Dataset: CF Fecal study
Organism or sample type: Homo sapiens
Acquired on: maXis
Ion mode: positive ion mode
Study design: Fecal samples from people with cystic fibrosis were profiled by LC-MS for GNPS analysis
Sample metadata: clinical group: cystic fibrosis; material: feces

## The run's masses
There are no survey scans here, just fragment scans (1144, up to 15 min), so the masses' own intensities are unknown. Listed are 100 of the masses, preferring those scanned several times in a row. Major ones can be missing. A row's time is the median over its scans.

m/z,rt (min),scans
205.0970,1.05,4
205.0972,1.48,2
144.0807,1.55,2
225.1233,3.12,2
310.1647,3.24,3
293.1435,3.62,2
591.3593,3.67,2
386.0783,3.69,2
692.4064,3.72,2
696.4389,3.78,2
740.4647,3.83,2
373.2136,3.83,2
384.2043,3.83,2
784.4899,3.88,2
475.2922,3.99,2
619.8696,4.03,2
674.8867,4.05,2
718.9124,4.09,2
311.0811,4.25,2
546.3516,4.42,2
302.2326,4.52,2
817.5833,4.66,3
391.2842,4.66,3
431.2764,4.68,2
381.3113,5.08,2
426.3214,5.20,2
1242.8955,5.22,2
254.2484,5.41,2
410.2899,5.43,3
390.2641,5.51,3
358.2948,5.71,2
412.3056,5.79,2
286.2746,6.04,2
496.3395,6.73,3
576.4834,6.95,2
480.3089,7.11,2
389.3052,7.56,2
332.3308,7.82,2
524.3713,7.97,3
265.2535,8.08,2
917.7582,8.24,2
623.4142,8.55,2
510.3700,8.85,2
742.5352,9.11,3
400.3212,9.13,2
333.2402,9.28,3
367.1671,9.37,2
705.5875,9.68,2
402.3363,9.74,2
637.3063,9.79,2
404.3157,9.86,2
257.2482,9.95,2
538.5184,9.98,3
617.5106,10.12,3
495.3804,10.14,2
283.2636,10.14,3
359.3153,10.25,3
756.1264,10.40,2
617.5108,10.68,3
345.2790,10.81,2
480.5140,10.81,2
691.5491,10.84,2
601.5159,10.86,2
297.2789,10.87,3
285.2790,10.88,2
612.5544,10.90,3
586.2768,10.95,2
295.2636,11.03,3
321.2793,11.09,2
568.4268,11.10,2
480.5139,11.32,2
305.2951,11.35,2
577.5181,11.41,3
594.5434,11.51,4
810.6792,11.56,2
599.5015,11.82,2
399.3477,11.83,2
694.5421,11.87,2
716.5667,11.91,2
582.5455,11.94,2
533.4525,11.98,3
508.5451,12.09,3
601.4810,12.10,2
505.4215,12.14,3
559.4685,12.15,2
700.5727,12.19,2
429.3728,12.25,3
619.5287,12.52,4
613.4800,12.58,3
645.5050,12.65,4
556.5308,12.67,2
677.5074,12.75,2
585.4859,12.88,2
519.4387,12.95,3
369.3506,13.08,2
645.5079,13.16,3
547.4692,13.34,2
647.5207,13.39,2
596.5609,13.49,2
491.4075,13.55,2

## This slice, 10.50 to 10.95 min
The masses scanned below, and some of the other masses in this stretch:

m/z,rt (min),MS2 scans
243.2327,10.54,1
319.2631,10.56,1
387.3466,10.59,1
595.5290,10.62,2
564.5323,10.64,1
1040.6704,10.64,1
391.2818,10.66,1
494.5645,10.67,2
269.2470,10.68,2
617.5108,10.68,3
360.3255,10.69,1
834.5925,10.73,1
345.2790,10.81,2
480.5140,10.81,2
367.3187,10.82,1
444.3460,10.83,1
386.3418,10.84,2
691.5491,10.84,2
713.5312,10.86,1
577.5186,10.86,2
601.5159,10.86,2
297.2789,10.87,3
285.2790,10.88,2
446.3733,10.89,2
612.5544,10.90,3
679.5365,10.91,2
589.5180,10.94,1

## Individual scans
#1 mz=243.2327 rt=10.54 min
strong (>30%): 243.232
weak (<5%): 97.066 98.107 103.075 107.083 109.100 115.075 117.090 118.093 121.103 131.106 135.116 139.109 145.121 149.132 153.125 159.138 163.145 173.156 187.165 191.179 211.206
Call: Ion C15H31O2+, likely [M+H]+ of C15H30O2; structure open.
Peak assignments:
- 243.232 precursor
- 211.206 C14H27O+
- 191.179 C14H23+
- 159.138 C9H19O2+
- 145.121 C8H17O2+
- 131.106 C7H15O2+
- 117.090 C6H13O2+
- 115.075 C6H11O2+
- 109.100 C8H13+
- 103.075 C5H11O2+

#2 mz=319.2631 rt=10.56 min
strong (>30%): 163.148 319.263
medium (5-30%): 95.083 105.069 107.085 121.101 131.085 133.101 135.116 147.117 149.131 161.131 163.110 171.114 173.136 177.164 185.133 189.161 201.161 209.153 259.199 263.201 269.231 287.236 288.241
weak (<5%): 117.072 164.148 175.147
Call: Tentatively the lipid FA 20:4 methyl ester (C21H34O2, [M+H]+).
Peak assignments:
- 319.263 precursor
- 287.236 C20H31O+
- 263.201 C17H27O2+
- 209.153 C13H21O2+
- 177.164 C13H21+
- 175.147 C13H19+
- 163.148 C12H19+
- 161.131 C12H17+
- 147.117 C11H15+
- 135.116 C10H15+
- 133.101 C10H13+
- 131.085 C10H11+
- 121.101 C9H13+
- 107.085 C8H11+
- 105.069 C8H9+

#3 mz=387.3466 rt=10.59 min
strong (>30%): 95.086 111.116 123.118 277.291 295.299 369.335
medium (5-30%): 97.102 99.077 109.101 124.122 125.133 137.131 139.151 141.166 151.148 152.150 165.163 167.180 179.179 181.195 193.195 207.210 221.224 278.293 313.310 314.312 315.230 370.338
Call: Tentatively the lipid MG 20:0 (C23H46O4, [M+H]+).
Peak assignments:
- 369.335 C23H45O3+
- 313.310 C20H41O2+
- 295.299 C20H39O+
- 277.291 C20H37+
- 207.210 C15H27+
- 193.195 C14H25+
- 181.195 C13H25+
- 179.179 C13H23+
- 167.180 C12H23+
- 165.163 C12H21+
- 151.148 C11H19+
- 125.133 C9H17+
- 123.118 C9H15+
- 111.116 C8H15+
- 109.101 C8H13+
- 97.102 C7H13+
- 95.086 C7H11+

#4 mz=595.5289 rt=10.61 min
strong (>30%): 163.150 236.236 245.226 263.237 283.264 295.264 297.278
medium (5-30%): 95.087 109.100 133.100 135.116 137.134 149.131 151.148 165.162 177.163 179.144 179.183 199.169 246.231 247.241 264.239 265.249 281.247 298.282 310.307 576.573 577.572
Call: Ion C37H71O5+, likely [M+H]+ of C37H70O5; structure open.
Peak assignments:
- 297.278 C19H37O2+
- 295.264 C19H35O2+
- 283.264 C18H35O2+
- 281.247 C18H33O2+
- 263.237 C18H31O+
- 247.241 C18H31+
- 245.226 C18H29+
- 199.169 C12H23O2+
- 179.144 C12H19O+
- 177.163 C13H21+
- 151.148 C11H19+
- 135.116 C10H15+
- 133.100 C10H13+

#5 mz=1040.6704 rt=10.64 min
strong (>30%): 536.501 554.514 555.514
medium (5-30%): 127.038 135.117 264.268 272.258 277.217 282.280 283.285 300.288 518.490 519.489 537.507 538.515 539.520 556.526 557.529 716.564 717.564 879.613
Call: Tentative composition C52H98NO19+. Much of the strong signal is not assigned to this ion.

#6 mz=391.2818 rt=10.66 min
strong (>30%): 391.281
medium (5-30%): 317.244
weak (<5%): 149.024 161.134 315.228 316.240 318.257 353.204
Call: Tentative composition C22H40NaO4+.
Peak assignments:
- 391.281 precursor
- 318.257 C21H34O2+•
- 317.244 C19H34NaO2+
- 315.228 C19H32NaO2+

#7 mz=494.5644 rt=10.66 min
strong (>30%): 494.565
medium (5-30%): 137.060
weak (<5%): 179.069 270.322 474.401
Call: Composition C34H72N+; not identified further. A better scan would help confirm this.

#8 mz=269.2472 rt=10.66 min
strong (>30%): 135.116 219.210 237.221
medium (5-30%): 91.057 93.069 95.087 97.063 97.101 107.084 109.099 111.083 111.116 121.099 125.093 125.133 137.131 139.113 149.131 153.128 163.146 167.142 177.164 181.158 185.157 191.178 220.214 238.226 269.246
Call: Tentatively the lipid FA 16:1 methyl ester (C17H32O2, [M+H]+). A better scan would help confirm this.
Peak assignments:
- 269.246 precursor
- 237.221 C16H29O+
- 219.210 C16H27+
- 181.158 C12H21O+
- 153.128 C10H17O+
- 139.113 C9H15O+
- 135.116 C10H15+
- 125.133 C9H17+
- 111.116 C8H15+
- 97.101 C7H13+
- 93.069 C7H9+

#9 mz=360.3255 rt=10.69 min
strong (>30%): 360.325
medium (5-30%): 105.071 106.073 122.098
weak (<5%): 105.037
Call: Composition C24H42NO+; not identified further. Class: Fatty Acyls.
Peak assignments:
- 360.325 precursor
- 105.071 C8H9+

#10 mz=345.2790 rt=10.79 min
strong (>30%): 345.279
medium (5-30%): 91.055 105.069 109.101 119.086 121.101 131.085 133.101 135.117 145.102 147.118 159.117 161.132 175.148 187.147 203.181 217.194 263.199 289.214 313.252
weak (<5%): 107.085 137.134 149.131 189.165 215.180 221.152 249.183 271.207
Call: Probably FA 22:5 methyl ester, C23H36O2, as [M+H]+.
Peak assignments:
- 345.279 precursor
- 313.252 C22H33O+
- 289.214 C19H29O2+
- 271.207 C19H27O+
- 263.199 C17H27O2+
- 249.183 C16H25O2+
- 221.152 C14H21O2+
- 217.194 C16H25+
- 215.180 C16H23+
- 203.181 C15H23+
- 189.165 C14H21+
- 187.147 C14H19+
- 175.148 C13H19+
- 161.132 C12H17+
- 159.117 C12H15+
- 149.131 C11H17+
- 145.102 C11H13+
- 137.134 C10H17+
- 135.117 C10H15+
- 133.101 C10H13+
- 131.085 C10H11+
- 121.101 C9H13+
- 119.086 C9H11+
- 109.101 C8H13+
- 107.085 C8H11+
- 105.069 C8H9+
- 91.055 C7H7+

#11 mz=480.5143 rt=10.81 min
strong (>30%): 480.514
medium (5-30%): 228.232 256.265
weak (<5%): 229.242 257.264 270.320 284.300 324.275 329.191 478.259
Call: Composition C32H66NO+; not identified further. A better scan would help confirm this.

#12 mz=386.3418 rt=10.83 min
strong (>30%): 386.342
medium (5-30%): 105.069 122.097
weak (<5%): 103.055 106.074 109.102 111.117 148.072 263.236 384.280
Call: Ion C26H44NO+, likely [M+H]+ of C26H43NO; structure open.
Peak assignments:
- 386.342 precursor
- 263.236 C18H31O+
- 122.097 C8H12N+
- 111.117 C8H15+
- 109.102 C8H13+
- 105.069 C8H9+
- 103.055 C8H7+

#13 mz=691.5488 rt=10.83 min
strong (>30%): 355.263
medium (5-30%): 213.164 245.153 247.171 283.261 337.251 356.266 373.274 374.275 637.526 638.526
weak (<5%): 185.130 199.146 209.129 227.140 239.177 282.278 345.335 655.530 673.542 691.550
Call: Ion C42H75O7+, likely [M+H]+ of C42H74O7; structure open.
Peak assignments:
- 691.550 precursor
- 673.542 C42H73O6+
- 655.530 C42H71O5+
- 373.274 C24H37O3+
- 355.263 C24H35O2+
- 345.335 C21H45O3+
- 337.251 C24H33O+
- 283.261 C18H35O2+
- 247.171 C16H23O2+
- 245.153 C16H21O2+
- 213.164 C16H21+
Chance of each structure for C42H74O7 [M+H]+:
- CCCCCCC(O)CCCCCCCCCCC(=O)OC1CCC2(C)C(C1)CC(O)C1C2CC(O)C2(C)C(C(C)CCC(=O)O)CCC12 (in silico) 13%
- CC(CCC(=O)OCCCCCCCCCCCCCCCCCC(=O)O)C1CCC2C3C(O)CC4CC(O)CCC4(C)C3CC(O)C12C (in silico) 6%
- none of these 81%

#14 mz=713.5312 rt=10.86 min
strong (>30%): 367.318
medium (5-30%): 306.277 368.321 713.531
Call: Elutes with scan 13, and together they fit one molecule, C42H74O7, as [M+H]+ there and [M+Na]+ here. So this ion is probably C42H74NaO7+.

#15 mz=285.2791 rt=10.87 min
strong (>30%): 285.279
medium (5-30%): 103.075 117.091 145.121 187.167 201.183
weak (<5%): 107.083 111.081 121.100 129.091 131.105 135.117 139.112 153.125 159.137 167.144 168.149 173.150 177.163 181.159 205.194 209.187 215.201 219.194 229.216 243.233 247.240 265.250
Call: Composition C18H37O2+; not identified further. A better scan would help confirm this.

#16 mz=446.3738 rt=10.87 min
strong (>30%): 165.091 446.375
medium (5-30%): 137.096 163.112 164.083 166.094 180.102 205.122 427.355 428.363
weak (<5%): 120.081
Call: Candidate ion formulas, none certain: C27H48N3O2+, score 0.85. If right, neutral C27H47N3O2, [M+H]+. Assuming C27H48N3O2+: peaks explained: 428.363 C27H46N3O+, 205.122 C13H17O2+, 180.102 C10H14NO2+, 165.091 C10H13O2+, 163.112 C11H15O+, 137.096 C9H13O+, 120.081 C8H10N+.

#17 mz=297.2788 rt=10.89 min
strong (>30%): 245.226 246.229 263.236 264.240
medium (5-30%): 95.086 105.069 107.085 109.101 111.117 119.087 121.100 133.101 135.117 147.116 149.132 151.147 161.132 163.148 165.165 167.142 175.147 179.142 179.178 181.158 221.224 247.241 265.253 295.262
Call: Ion C19H37O2+, likely [M+H]+ of C19H36O2; structure open.
Peak assignments:
- 265.253 C18H33O+
- 263.236 C18H31O+
- 247.241 C18H31+
- 245.226 C18H29+
- 181.158 C12H21O+
- 167.142 C11H19O+
- 165.165 C12H21+
- 163.148 C12H19+
- 161.132 C12H17+
- 149.132 C11H17+
- 147.116 C11H15+
- 135.117 C10H15+
- 133.101 C10H13+
- 121.100 C9H13+
- 119.087 C9H11+
- 111.117 C8H15+
- 109.101 C8H13+
- 107.085 C8H11+
- 105.069 C8H9+
- 95.086 C7H11+

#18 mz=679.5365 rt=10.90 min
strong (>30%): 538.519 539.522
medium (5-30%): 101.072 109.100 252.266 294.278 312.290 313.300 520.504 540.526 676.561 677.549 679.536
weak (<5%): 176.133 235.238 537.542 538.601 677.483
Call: Ion C36H76N2O7P+, likely [M+H]+ of C36H75N2O7P; structure open. Class: Organic phosphoric acids and derivatives.
Peak assignments:
- 679.536 precursor
- 538.519 C34H68NO3+
- 312.290 C19H38NO2+
- 294.278 C19H36NO+
- 109.100 C8H13+

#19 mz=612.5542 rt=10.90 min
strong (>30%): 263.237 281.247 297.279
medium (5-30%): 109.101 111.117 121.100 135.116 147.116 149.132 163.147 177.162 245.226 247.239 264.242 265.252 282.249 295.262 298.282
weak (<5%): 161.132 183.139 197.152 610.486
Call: Ion C37H74NO5+, likely [M+NH4]+ of C37H70O5; structure open.
Peak assignments:
- 297.279 C19H37O2+
- 295.262 C19H35O2+
- 281.247 C18H33O2+
- 265.252 C18H33O+
- 263.237 C18H31O+
- 245.226 C18H29+
- 197.152 C12H21O2+
- 183.139 C11H19O2+
- 163.147 C12H19+
- 161.132 C12H17+
- 149.132 C11H17+
- 147.116 C11H15+
- 135.116 C10H15+
- 121.100 C9H13+
- 111.117 C8H15+
- 109.101 C8H13+

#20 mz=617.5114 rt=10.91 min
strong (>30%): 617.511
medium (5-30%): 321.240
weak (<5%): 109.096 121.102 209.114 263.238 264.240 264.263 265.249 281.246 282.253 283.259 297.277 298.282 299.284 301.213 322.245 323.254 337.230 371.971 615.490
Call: This mass peaks at the same time as that of scan 4, and the two masses fit one molecule, C37H70O5, as [M+H]+ there and [M+Na]+ here. That would make the ion C37H70NaO5+.
Peak assignments:
- 617.511 precursor
- 323.254 C18H36NaO3+
- 321.240 C18H34NaO3+
- 301.213 C18H30NaO2+
- 297.277 C19H37O2+
- 265.249 C16H34NaO+
- 263.238 C18H31O+
- 209.114 C10H18NaO3+
- 121.102 C9H13+

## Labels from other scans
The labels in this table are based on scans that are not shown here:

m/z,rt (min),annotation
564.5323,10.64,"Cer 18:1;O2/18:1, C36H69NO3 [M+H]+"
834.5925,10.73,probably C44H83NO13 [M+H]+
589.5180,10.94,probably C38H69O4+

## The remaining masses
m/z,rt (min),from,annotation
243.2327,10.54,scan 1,probably C15H30O2 [M+H]+
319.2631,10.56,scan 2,"tentatively FA 20:4 methyl ester, C21H34O2 [M+H]+"
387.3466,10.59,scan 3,"tentatively MG 20:0, C23H46O4 [M+H]+"
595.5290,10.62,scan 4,probably C37H70O5 [M+H]+
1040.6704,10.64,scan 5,tentatively C52H98NO19+ (the spectrum may be mixed)
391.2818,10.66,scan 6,tentatively C22H40NaO4+
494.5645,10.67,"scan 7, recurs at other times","probably C34H72N+ (perhaps background, or a peak's tail)"
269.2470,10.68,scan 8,"tentatively FA 16:1 methyl ester, C17H32O2 [M+H]+"
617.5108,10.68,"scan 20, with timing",probably [M+Na]+ of the molecule that gives 595.5290 (C37H70O5)
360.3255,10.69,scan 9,C24H42NO+
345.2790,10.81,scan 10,"likely FA 22:5 methyl ester, C23H36O2 [M+H]+"
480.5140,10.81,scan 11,probably C32H66NO+
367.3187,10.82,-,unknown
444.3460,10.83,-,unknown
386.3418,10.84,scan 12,probably C26H43NO [M+H]+
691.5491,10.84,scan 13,probably C42H74O7 [M+H]+
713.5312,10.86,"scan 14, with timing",probably [M+Na]+ of the molecule that gives 691.5491 (C42H74O7)
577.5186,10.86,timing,probably [M+H-H2O]+ of the molecule that gives 612.5544 (C37H70O5)
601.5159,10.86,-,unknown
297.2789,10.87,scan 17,probably C19H36O2 [M+H]+
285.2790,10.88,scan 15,probably C18H37O2+
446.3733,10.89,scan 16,unknown
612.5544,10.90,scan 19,probably C37H70O5 [M+NH4]+
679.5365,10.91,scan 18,probably C36H75N2O7P [M+H]+

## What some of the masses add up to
- At 10.62 min, 2 masses probably come from one molecule, C37H70O5: 595.5290 [M+H]+ and 617.5108 [M+Na]+.
- At 10.84 min, 2 masses probably come from one molecule, C42H74O7: 691.5491 [M+H]+ and 713.5312 [M+Na]+.
- At 10.90 min, 2 masses probably come from one molecule, C37H70O5: 612.5544 [M+NH4]+ and 577.5186 [M+H-H2O]+.